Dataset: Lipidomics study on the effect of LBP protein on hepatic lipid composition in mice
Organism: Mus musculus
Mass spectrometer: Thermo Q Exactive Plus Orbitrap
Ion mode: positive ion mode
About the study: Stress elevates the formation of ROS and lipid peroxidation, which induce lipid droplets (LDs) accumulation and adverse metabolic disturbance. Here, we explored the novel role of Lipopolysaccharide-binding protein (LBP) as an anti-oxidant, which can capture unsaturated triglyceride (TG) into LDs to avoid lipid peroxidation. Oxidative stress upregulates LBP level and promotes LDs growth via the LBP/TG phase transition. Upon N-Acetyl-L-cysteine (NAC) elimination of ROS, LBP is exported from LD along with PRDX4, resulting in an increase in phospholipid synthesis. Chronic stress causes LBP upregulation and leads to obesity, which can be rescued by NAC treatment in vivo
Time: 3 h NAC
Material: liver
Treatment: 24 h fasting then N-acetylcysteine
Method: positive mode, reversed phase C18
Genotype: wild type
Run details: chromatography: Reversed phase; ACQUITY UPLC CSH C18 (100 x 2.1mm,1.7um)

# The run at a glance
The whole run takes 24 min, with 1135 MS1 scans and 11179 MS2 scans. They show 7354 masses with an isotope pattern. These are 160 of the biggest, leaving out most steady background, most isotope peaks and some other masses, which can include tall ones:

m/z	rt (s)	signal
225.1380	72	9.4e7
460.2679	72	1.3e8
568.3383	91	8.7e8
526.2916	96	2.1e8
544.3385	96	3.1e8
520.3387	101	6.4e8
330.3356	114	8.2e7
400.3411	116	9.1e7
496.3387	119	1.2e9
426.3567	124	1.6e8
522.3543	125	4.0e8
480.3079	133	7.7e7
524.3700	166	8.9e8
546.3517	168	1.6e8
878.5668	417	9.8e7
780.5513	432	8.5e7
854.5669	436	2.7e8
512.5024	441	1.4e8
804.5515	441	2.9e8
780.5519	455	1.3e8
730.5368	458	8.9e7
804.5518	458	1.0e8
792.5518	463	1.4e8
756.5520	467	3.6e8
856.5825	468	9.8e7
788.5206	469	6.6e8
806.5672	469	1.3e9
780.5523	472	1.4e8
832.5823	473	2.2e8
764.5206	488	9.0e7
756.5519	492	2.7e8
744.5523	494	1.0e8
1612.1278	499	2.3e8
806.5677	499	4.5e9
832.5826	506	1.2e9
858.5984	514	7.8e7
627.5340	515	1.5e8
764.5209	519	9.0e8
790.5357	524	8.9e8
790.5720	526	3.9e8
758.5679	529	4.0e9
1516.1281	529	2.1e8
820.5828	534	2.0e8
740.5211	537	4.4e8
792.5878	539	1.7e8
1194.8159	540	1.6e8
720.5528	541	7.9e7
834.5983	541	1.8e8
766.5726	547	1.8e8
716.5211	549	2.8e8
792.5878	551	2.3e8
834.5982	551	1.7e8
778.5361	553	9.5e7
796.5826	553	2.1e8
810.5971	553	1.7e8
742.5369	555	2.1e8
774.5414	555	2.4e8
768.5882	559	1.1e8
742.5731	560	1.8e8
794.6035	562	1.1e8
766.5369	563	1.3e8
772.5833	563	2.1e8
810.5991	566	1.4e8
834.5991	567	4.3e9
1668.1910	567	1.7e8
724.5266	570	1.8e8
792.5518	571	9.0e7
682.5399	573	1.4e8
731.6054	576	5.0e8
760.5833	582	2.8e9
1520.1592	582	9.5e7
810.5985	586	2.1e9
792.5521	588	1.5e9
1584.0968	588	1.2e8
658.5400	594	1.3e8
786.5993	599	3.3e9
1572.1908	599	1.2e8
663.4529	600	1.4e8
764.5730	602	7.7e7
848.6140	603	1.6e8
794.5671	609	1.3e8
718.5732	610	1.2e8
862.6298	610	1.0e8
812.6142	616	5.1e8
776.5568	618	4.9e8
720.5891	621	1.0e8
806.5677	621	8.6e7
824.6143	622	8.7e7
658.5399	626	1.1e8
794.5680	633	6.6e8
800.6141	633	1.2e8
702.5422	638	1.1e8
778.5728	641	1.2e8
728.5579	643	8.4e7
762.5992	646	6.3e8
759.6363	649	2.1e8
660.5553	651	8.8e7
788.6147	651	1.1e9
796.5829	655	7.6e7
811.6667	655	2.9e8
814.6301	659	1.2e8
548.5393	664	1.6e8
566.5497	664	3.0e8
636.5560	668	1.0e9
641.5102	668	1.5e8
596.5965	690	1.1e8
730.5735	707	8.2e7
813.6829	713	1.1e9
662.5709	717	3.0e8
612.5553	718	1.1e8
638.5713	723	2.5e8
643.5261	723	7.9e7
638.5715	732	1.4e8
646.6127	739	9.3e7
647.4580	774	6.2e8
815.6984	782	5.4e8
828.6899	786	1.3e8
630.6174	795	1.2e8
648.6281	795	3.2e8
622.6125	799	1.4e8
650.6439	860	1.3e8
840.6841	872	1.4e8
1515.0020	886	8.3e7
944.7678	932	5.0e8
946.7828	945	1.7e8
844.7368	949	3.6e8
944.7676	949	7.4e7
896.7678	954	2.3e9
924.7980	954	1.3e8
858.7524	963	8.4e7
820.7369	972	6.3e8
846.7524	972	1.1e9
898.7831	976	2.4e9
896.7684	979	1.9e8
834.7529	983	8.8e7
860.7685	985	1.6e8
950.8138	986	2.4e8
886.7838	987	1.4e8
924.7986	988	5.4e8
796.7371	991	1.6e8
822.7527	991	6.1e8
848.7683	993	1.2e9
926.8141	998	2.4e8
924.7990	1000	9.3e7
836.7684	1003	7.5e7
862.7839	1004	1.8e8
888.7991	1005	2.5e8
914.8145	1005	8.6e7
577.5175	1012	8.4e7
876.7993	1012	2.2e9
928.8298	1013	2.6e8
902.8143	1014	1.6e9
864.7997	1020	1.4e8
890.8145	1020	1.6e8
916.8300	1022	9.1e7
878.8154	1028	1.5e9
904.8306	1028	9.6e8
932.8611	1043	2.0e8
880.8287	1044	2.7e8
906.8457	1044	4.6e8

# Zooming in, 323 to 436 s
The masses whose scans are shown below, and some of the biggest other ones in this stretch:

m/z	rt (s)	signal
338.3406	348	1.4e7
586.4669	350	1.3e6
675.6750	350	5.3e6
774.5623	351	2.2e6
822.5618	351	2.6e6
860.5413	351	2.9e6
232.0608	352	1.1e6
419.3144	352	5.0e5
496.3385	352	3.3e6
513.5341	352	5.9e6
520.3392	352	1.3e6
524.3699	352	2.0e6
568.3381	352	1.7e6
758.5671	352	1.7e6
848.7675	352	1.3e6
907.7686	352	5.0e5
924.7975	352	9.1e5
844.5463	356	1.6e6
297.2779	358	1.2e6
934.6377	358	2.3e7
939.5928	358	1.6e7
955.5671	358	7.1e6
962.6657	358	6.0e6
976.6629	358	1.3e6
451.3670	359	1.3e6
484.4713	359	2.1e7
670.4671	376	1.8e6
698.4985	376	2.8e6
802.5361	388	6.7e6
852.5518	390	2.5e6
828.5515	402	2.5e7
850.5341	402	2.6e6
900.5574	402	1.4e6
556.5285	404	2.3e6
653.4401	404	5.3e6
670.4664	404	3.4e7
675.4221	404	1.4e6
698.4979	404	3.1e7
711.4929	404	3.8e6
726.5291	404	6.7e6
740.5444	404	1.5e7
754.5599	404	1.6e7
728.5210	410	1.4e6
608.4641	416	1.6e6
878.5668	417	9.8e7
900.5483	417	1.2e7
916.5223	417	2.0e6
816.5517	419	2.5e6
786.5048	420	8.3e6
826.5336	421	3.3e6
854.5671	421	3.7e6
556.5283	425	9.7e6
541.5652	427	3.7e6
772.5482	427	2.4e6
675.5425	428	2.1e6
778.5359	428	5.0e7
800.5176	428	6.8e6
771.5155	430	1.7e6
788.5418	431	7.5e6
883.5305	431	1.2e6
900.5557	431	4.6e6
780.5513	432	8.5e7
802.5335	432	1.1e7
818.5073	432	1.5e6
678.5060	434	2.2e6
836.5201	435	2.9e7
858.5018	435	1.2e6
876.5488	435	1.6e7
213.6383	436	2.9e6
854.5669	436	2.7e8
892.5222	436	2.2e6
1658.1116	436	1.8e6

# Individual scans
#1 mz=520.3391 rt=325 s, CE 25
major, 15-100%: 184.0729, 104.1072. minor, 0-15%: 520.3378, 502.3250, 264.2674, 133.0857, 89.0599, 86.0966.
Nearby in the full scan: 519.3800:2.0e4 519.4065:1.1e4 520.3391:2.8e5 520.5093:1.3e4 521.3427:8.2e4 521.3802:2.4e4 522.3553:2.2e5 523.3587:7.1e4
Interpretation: LPC 18:2, C26H50NO7P, [M+H]+; lysophosphatidylcholine by its class-specific fragments.
Assigned peaks: m/z 520.3378 precursor | m/z 184.0729 C5H15NO4P+ | m/z 104.1072 C5H14NO+ | m/z 86.0966 C5H12N+

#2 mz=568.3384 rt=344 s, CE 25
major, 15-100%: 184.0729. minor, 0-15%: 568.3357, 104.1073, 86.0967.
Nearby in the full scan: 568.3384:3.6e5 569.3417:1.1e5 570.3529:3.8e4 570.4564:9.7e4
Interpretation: [M+H]+ of LPC 22:6, C30H50NO7P (rule-based lipid annotation).
Assigned peaks: m/z 568.3357 precursor | m/z 184.0729 C5H15NO4P+ | m/z 104.1073 C5H14NO+ | m/z 86.0967 C5H12N+

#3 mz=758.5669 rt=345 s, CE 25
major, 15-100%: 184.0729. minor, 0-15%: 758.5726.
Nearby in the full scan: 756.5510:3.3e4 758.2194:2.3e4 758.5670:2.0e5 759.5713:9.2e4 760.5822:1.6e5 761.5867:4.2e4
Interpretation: Lipid PC 34:2 (C42H80NO8P, [M+H]+); chains and positions are not fixed. Estimated probability 0.99.
Assigned peaks: m/z 758.5726 precursor | m/z 184.0729 C5H15NO4P+

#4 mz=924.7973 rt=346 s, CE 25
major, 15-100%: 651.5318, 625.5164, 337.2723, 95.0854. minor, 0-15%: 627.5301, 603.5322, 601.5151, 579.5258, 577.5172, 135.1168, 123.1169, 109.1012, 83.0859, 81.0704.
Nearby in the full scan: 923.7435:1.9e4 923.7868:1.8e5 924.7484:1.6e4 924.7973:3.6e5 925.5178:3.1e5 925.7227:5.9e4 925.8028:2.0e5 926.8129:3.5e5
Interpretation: Composition C59H106NO6+; not identified further.

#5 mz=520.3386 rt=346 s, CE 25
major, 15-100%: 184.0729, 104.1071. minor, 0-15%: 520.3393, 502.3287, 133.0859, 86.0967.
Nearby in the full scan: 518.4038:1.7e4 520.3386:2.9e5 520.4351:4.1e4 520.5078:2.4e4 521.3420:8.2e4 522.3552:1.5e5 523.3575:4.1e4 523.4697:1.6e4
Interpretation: Lipid: LPC 18:2 (C26H50NO7P, [M+H]+).
Assigned peaks: m/z 520.3393 precursor | m/z 502.3287 C26H49NO6P+ (H2O lost) | m/z 184.0729 C5H15NO4P+ | m/z 104.1071 C5H14NO+ | m/z 86.0967 C5H12N+

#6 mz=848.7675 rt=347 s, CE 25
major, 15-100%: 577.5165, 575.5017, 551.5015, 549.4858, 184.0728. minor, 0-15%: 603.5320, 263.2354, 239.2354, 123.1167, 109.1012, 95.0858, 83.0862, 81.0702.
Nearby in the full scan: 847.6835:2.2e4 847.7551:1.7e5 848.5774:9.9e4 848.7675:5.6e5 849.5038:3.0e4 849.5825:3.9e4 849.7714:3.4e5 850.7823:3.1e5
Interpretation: [M+NH4]+ of TG 50:2, C53H98O6 (rule-based lipid annotation).
Assigned peaks: m/z 123.1167 C9H15+ | m/z 109.1012 C8H13+ | m/z 95.0858 C7H11+ | m/z 83.0862 C6H11+ | m/z 81.0702 C6H9+

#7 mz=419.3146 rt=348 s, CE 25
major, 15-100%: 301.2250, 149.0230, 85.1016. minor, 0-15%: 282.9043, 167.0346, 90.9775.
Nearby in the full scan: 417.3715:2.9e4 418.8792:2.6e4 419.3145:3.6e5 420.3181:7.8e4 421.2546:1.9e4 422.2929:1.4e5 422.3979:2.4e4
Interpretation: Likely Diisononyl phthalate, CC(C)CCCCCCOC(=O)c1ccccc1C(=O)OCCCCCCC(C)C or a close isomer (C26H42O4, [M+H]+). Estimated probability 0.84. Class: Benzene and substituted derivatives.
Assigned peaks: m/z 167.0346 C8H7O4+ | m/z 149.0230 C8H5O3+ | m/z 85.1016 C6H13+
Chance of each structure for C26H42O4 [M+H]+: Diisononyl phthalate, CC(C)CCCCCCOC(=O)c1ccccc1C(=O)OCCCCCCC(C)C, p=0.39 | Bis(3,5,5-trimethylhexyl) phthalate, CC(CCOC(=O)c1ccccc1C(=O)OCCC(C)CC(C)(C)C)CC(C)(C)C, p=0.04 | other, p=0.57

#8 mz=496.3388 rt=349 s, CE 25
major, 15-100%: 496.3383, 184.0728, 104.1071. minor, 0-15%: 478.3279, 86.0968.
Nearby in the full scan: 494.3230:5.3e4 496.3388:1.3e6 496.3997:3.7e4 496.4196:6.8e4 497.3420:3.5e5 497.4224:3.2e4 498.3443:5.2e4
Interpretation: lysophosphatidylcholine; LPC 16:0; C24H50NO7P; [M+H]+.
Assigned peaks: m/z 496.3383 precursor | m/z 478.3279 C24H49NO6P+ (H2O lost) | m/z 184.0728 C5H15NO4P+ | m/z 104.1071 C5H14NO+ | m/z 86.0968 C5H12N+

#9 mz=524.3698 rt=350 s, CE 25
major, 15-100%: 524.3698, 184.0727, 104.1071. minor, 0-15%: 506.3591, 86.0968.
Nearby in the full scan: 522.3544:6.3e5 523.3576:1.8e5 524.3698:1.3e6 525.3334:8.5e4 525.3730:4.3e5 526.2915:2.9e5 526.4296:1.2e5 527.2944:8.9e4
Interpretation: Lipid: LPC 18:0 (C26H54NO7P, [M+H]+). Branching and the place of the chain on the backbone are not determined.
Assigned peaks: m/z 524.3698 precursor | m/z 506.3591 C26H53NO6P+ (H2O lost) | m/z 184.0727 C5H15NO4P+ | m/z 104.1071 C5H14NO+ | m/z 86.0968 C5H12N+

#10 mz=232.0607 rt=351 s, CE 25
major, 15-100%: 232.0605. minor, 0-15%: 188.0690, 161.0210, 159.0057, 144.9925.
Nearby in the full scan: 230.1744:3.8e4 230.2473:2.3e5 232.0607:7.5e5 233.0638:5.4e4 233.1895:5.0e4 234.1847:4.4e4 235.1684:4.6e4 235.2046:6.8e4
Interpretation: 3[N-Morpholino]propane sulfonic acid, O=S(=O)(O)CCCN1CCOCC1 or a close isomer (C7H15NO4S, [M+Na]+). Estimated probability 0.96.
Assigned peaks: m/z 232.0605 precursor | m/z 144.9925 C3H6NaO3S+ (C4H9NO lost)
Chance of each structure for C7H15NO4S [M+Na]+: 3[N-Morpholino]propane sulfonic acid, O=S(=O)(O)CCCN1CCOCC1, p=0.49 | other, p=0.51

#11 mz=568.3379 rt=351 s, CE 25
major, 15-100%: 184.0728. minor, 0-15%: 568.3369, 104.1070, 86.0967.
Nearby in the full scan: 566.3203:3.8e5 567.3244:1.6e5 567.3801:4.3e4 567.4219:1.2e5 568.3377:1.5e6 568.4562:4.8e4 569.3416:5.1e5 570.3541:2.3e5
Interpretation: Fragments are those of a lysophosphatidylcholine. Mass fits LPC 22:6, C30H50NO7P, as [M+H]+.
Assigned peaks: m/z 568.3369 precursor | m/z 184.0728 C5H15NO4P+ | m/z 104.1070 C5H14NO+ | m/z 86.0967 C5H12N+

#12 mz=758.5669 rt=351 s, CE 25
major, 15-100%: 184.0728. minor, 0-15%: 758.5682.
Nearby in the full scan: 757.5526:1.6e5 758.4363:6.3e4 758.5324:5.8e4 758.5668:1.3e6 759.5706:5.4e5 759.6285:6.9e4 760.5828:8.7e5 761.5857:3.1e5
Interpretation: Lipid PC 34:2 (C42H80NO8P, [M+H]+); chains and positions are not fixed. Estimated probability 0.99.
Assigned peaks: m/z 758.5682 precursor | m/z 184.0728 C5H15NO4P+

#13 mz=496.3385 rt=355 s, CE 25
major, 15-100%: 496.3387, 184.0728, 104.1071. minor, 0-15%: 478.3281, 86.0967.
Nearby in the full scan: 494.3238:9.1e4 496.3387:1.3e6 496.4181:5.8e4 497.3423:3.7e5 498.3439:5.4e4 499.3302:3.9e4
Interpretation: Fragments are those of a lysophosphatidylcholine. Mass fits LPC 16:0, C24H50NO7P, as [M+H]+.
Assigned peaks: m/z 496.3387 precursor | m/z 478.3281 C24H49NO6P+ (H2O lost) | m/z 184.0728 C5H15NO4P+ | m/z 104.1071 C5H14NO+ | m/z 86.0967 C5H12N+

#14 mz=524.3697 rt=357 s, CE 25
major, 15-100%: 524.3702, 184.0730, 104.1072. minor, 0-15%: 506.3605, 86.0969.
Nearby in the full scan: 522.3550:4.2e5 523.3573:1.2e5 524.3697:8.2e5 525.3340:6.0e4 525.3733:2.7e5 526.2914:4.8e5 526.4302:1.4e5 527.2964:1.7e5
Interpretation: Lipid: LPC 18:0 (C26H54NO7P, [M+H]+).
Assigned peaks: m/z 524.3702 precursor | m/z 506.3605 C26H53NO6P+ (H2O lost) | m/z 184.0730 C5H15NO4P+ | m/z 104.1072 C5H14NO+ | m/z 86.0969 C5H12N+

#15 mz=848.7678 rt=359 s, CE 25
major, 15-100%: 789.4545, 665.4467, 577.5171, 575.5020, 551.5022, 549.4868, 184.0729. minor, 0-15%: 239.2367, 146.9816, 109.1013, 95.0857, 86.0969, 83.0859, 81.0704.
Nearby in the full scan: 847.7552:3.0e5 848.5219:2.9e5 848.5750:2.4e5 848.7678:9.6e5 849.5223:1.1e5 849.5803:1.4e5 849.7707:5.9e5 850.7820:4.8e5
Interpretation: Formula only (level 4): ion C53H102NO6+; adduct uncertain.
Assigned peaks: m/z 575.5020 C37H67O4+ | m/z 551.5022 C35H67O4+ | m/z 549.4868 C35H65O4+ | m/z 239.2367 C16H31O+ | m/z 109.1013 C8H13+ | m/z 95.0857 C7H11+ | m/z 86.0969 C5H12N+ | m/z 83.0859 C6H11+ | m/z 81.0704 C6H9+

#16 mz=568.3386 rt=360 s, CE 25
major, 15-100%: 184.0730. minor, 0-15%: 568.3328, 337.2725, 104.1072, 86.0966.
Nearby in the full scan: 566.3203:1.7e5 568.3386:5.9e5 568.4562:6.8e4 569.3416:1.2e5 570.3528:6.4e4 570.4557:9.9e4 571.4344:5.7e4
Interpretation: Fragments are those of a lysophosphatidylcholine. Mass fits LPC 22:6, C30H50NO7P, as [M+H]+.
Assigned peaks: m/z 184.0730 C5H15NO4P+ | m/z 104.1072 C5H14NO+ | m/z 86.0966 C5H12N+

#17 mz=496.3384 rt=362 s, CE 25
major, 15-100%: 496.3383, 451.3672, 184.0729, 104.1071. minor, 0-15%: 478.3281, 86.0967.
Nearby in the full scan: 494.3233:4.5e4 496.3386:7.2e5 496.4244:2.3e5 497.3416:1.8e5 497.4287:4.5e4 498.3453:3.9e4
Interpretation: LPC 16:0, C24H50NO7P, [M+H]+; lysophosphatidylcholine by its class-specific fragments.
Assigned peaks: m/z 496.3383 precursor | m/z 478.3281 C24H49NO6P+ (H2O lost) | m/z 184.0729 C5H15NO4P+ | m/z 104.1071 C5H14NO+ | m/z 86.0967 C5H12N+

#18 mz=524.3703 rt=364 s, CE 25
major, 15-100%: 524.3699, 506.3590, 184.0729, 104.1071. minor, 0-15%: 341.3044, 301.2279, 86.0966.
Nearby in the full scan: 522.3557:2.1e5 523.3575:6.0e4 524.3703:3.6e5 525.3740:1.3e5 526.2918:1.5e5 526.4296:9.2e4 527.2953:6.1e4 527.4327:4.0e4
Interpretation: LPC 18:0, C26H54NO7P, [M+H]+; lysophosphatidylcholine by its class-specific fragments.
Assigned peaks: m/z 524.3699 precursor | m/z 341.3044 C21H41O3+ | m/z 184.0729 C5H15NO4P+ | m/z 104.1071 C5H14NO+ | m/z 86.0966 C5H12N+

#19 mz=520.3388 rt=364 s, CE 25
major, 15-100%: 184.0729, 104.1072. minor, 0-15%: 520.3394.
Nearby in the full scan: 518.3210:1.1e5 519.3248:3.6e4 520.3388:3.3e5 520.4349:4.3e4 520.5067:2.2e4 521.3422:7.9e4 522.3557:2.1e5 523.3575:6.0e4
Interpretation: [M+H]+ of LPC 18:2, C26H50NO7P (rule-based lipid annotation).
Assigned peaks: m/z 520.3394 precursor | m/z 184.0729 C5H15NO4P+ | m/z 104.1072 C5H14NO+

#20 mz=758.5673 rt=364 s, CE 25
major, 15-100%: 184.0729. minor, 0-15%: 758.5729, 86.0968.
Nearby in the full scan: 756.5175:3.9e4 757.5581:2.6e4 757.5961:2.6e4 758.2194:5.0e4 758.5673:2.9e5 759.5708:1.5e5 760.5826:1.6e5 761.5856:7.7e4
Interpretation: [M+H]+ of PC 34:2, C42H80NO8P (rule-based lipid annotation).
Assigned peaks: m/z 758.5729 precursor | m/z 184.0729 C5H15NO4P+ | m/z 86.0968 C5H12N+

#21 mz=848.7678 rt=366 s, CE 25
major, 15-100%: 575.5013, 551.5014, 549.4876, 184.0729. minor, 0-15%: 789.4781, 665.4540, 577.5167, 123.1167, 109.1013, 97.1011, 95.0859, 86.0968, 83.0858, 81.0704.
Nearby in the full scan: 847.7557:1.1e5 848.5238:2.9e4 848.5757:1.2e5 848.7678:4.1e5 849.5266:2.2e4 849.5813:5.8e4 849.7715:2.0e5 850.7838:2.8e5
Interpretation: triacylglycerol; TG 50:2; C53H98O6; [M+NH4]+.
Assigned peaks: m/z 549.4876 C35H65O4+ | m/z 123.1167 C9H15+ | m/z 109.1013 C8H13+ | m/z 97.1011 C7H13+ | m/z 95.0859 C7H11+ | m/z 83.0858 C6H11+ | m/z 81.0704 C6H9+

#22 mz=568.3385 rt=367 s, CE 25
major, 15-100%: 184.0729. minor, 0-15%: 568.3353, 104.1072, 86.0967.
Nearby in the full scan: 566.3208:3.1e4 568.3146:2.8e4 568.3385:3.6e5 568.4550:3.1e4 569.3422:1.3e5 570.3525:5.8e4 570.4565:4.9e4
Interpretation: LPC 22:6, C30H50NO7P, [M+H]+; lysophosphatidylcholine by its class-specific fragments.
Assigned peaks: m/z 568.3353 precursor | m/z 184.0729 C5H15NO4P+ | m/z 104.1072 C5H14NO+ | m/z 86.0967 C5H12N+

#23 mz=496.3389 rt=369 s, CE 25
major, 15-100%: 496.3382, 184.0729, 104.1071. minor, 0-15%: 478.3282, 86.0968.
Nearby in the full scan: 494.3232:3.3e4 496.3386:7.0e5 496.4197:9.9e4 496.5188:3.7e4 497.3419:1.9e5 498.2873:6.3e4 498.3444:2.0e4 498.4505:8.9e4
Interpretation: Lipid: LPC 16:0 (C24H50NO7P, [M+H]+).
Assigned peaks: m/z 496.3382 precursor | m/z 478.3282 C24H49NO6P+ (H2O lost) | m/z 184.0729 C5H15NO4P+ | m/z 104.1071 C5H14NO+ | m/z 86.0968 C5H12N+

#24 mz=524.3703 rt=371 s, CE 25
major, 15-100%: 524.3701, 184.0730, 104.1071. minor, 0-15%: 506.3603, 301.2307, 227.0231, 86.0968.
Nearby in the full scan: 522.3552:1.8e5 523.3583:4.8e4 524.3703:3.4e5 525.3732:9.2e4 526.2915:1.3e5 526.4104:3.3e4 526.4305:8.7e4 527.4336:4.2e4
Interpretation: lysophosphatidylcholine; LPC 18:0; C26H54NO7P; [M+H]+.
Assigned peaks: m/z 524.3701 precursor | m/z 506.3603 C26H53NO6P+ (H2O lost) | m/z 184.0730 C5H15NO4P+ | m/z 104.1071 C5H14NO+ | m/z 86.0968 C5H12N+

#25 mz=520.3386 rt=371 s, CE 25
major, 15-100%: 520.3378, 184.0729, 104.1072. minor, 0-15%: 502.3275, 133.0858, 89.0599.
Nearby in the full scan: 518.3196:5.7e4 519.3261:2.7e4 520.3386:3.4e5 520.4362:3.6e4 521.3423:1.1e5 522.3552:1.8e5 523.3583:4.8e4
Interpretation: [M+H]+ of LPC 18:2, C26H50NO7P (rule-based lipid annotation).
Assigned peaks: m/z 520.3378 precursor | m/z 184.0729 C5H15NO4P+ | m/z 104.1072 C5H14NO+

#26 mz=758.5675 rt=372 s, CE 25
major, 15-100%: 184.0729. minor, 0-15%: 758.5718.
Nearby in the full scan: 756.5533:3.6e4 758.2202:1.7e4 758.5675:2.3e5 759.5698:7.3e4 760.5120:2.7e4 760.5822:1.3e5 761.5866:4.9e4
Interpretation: Lipid: PC 34:2 (C42H80NO8P, [M+H]+).
Assigned peaks: m/z 758.5718 precursor | m/z 184.0729 C5H15NO4P+

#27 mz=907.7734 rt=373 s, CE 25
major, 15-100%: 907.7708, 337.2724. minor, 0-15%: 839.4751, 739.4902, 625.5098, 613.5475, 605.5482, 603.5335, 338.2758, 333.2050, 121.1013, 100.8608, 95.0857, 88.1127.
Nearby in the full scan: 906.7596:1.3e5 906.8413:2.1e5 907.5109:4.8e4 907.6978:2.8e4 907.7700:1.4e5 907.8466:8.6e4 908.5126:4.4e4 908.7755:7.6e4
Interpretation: Fragments with one fitting formula: 121.1013 C9H13+, 95.0857 C7H11+, 88.1127 C5H14N+. The spectrum may be mixed.

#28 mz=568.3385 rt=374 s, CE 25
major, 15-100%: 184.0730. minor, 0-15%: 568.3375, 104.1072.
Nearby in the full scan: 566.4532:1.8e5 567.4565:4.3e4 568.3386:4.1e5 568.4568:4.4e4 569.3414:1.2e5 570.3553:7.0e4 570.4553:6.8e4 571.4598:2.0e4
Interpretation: [M+H]+ of LPC 22:6, C30H50NO7P (rule-based lipid annotation).
Assigned peaks: m/z 568.3375 precursor | m/z 184.0730 C5H15NO4P+ | m/z 104.1072 C5H14NO+

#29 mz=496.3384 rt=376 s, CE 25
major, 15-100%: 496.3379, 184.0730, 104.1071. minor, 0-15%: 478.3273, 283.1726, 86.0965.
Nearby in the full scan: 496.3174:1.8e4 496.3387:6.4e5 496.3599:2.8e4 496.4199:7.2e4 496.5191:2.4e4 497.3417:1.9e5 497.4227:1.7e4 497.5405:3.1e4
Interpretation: Lipid: LPC 16:0 (C24H50NO7P, [M+H]+).
Assigned peaks: m/z 496.3379 precursor | m/z 184.0730 C5H15NO4P+ | m/z 104.1071 C5H14NO+ | m/z 86.0965 C5H12N+

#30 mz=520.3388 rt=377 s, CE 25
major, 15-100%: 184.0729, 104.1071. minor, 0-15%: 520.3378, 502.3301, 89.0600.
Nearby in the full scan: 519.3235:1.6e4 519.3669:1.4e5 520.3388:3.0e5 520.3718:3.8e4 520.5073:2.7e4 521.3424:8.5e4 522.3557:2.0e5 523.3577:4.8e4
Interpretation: lysophosphatidylcholine; LPC 18:2; C26H50NO7P; [M+H]+.
Assigned peaks: m/z 520.3378 precursor | m/z 502.3301 C26H49NO6P+ (H2O lost) | m/z 184.0729 C5H15NO4P+ | m/z 104.1071 C5H14NO+

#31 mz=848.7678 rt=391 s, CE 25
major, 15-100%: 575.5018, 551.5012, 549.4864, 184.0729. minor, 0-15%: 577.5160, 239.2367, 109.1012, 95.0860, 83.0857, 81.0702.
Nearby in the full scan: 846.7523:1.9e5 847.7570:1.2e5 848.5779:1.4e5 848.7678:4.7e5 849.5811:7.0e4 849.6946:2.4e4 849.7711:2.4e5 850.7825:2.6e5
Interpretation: [M+NH4]+ of TG 50:2, C53H98O6 (rule-based lipid annotation).
Assigned peaks: m/z 575.5018 C37H67O4+ | m/z 549.4864 C35H65O4+ | m/z 239.2367 C16H31O+ | m/z 109.1012 C8H13+ | m/z 95.0860 C7H11+ | m/z 83.0857 C6H11+ | m/z 81.0702 C6H9+

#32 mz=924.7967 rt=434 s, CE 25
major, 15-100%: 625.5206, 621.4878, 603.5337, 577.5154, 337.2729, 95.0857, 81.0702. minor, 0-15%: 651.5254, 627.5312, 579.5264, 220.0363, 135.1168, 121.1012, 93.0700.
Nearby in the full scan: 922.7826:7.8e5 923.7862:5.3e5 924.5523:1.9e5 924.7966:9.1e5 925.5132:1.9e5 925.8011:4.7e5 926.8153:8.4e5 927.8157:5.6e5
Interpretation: Composition C57H107NNaO6+; not identified further. This ion alone may not settle the call. Estimated probability 0.98.
Assigned peaks: m/z 627.5312 C39H72NaO4+ | m/z 625.5206 C39H70NaO4+ | m/z 577.5154 C35H70NaO4+ | m/z 135.1168 C10H15+ | m/z 121.1012 C9H13+ | m/z 95.0857 C7H11+ | m/z 93.0700 C7H9+ | m/z 81.0702 C6H9+

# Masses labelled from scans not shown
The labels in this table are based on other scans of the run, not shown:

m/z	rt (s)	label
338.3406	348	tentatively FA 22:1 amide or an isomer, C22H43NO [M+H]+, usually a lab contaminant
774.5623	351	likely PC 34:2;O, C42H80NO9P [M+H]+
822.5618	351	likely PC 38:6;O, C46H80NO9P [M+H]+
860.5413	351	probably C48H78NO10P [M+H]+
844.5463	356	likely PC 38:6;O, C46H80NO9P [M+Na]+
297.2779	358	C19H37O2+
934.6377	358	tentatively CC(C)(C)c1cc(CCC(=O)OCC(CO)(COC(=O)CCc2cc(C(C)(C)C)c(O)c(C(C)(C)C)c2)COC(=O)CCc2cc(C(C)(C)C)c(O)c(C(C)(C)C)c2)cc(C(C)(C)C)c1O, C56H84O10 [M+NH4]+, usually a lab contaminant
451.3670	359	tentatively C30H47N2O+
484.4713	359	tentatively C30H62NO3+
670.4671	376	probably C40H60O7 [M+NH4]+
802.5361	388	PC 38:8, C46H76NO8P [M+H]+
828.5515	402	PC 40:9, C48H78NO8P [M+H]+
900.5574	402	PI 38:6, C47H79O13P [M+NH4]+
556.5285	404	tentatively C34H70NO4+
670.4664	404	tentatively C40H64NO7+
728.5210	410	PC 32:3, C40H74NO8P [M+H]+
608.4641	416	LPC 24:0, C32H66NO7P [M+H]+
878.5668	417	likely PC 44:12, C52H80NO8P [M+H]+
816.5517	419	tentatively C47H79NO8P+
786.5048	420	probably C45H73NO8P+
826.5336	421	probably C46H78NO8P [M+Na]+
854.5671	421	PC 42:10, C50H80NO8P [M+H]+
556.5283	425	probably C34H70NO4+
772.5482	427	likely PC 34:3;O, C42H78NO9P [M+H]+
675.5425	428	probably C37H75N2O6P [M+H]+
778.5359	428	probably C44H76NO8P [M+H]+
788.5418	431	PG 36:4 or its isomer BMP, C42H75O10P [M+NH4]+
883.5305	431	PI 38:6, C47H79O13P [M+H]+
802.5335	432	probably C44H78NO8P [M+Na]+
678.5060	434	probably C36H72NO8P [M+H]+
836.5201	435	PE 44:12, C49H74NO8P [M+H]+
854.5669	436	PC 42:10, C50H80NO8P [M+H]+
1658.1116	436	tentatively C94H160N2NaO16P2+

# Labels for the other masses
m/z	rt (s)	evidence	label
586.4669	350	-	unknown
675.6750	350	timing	probably [2M+H]+ of the molecule that gives 338.3406 (tentatively FA 22:1 amide or an isomer), usually a lab contaminant
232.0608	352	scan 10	3[N-Morpholino]propane sulfonic acid or an isomer, C7H15NO4S [M+Na]+, usually a lab contaminant
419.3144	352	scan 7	likely Diisononyl phthalate or an isomer, C26H42O4 [M+H]+, usually a lab contaminant
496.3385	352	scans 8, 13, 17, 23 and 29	LPC 16:0, C24H50NO7P [M+H]+
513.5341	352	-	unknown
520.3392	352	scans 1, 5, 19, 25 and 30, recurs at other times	LPC 18:2, C26H50NO7P [M+H]+ (perhaps background, or a peak's tail)
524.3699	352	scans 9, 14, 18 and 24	LPC 18:0, C26H54NO7P [M+H]+
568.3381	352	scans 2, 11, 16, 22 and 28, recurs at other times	LPC 22:6, C30H50NO7P [M+H]+ (perhaps background, or a peak's tail)
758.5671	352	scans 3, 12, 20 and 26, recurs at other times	PC 34:2, C42H80NO8P [M+H]+ (perhaps background, or a peak's tail)
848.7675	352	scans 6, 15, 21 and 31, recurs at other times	TG 50:2, C53H98O6 [M+NH4]+ (perhaps background, or a peak's tail)
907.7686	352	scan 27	unknown
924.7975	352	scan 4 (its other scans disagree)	probably C59H106NO6+
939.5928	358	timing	probably [M+Na]+ of the molecule that gives 934.6377 (C56H84O10), usually a lab contaminant
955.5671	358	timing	probably [M+K]+ of the molecule that gives 934.6377 (C56H84O10), usually a lab contaminant
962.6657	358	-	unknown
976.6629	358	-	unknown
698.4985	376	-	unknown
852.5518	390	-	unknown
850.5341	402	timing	probably [M+Na]+ of the molecule that gives 828.5515 (PC 40:9)
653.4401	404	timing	probably [M+H]+ of the molecule that gives 670.4664 (tentatively C40H60O7)
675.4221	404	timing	probably [M+Na]+ of the molecule that gives 670.4664 (tentatively C40H60O7)
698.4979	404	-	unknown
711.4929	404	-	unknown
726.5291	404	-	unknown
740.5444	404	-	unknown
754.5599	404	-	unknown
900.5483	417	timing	probably [M+Na]+ of the molecule that gives 878.5668 (likely PC 44:12)
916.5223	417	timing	probably [M+K]+ of the molecule that gives 878.5668 (likely PC 44:12)
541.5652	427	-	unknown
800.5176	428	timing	probably [M+Na]+ of the molecule that gives 778.5359 (C44H76NO8P)
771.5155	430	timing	probably [M+H]+ of the molecule that gives 788.5418 (PG 36:4 or its isomer BMP)
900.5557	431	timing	probably [M+NH4]+ of the molecule that gives 883.5305 (PI 38:6)
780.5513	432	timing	probably [M+H]+ of the molecule that gives 802.5335 (C44H78NO8P)
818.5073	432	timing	probably [M+K]+ of the molecule that gives 802.5335 (C44H78NO8P)
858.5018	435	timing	probably [M+Na]+ of the molecule that gives 836.5201 (PE 44:12)
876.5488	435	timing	probably [M+Na]+ of the molecule that gives 854.5669 (PC 42:10)
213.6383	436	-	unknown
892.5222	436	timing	probably [M+K]+ of the molecule that gives 854.5669 (PC 42:10)

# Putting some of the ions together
- At 348 s, 2 masses probably come from one molecule, tentatively FA 22:1 amide or an isomer (C22H43NO), usually a lab contaminant: 338.3406 [M+H]+ and 675.6750 [2M+H]+.
- At 358 s, 3 masses probably come from one molecule, tentatively CC(C)(C)c1cc(CCC(=O)OCC(CO)(COC(=O)CCc2cc(C(C)(C)C)c(O)c(C(C)(C)C)c2)COC(=O)CCc2cc(C(C)(C)C)c(O)c(C(C)(C)C)c2)cc(C(C)(C)C)c1O (C56H84O10), usually a lab contaminant: 934.6377 [M+NH4]+, 939.5928 [M+Na]+ and 955.5671 [M+K]+.
- At 402 s, 2 masses probably come from one molecule, PC 40:9 (C48H78NO8P): 828.5515 [M+H]+ and 850.5341 [M+Na]+.
- At 404 s, 3 masses probably come from one molecule, C40H60O7: 670.4664 [M+NH4]+, 653.4401 [M+H]+ and 675.4221 [M+Na]+.
- At 417 s, 3 masses probably come from one molecule, likely PC 44:12 (C52H80NO8P): 878.5668 [M+H]+, 900.5483 [M+Na]+ and 916.5223 [M+K]+.
- At 428 s, 2 masses probably come from one molecule, C44H76NO8P: 778.5359 [M+H]+ and 800.5176 [M+Na]+.
- At 431 s, 2 masses probably come from one molecule, PG 36:4 or its isomer BMP (C42H75O10P): 788.5418 [M+NH4]+ and 771.5155 [M+H]+.
- At 431 s, 2 masses probably come from one molecule, PI 38:6 (C47H79O13P): 883.5305 [M+H]+ and 900.5557 [M+NH4]+.
- At 432 s, 3 masses probably come from one molecule, C44H78NO8P: 802.5335 [M+Na]+, 780.5513 [M+H]+ and 818.5073 [M+K]+.
- At 435 s, 2 masses probably come from one molecule, PE 44:12 (C49H74NO8P): 836.5201 [M+H]+ and 858.5018 [M+Na]+.
- At 436 s, 3 masses probably come from one molecule, PC 42:10 (C50H80NO8P): 854.5669 [M+H]+, 876.5488 [M+Na]+ and 892.5222 [M+K]+.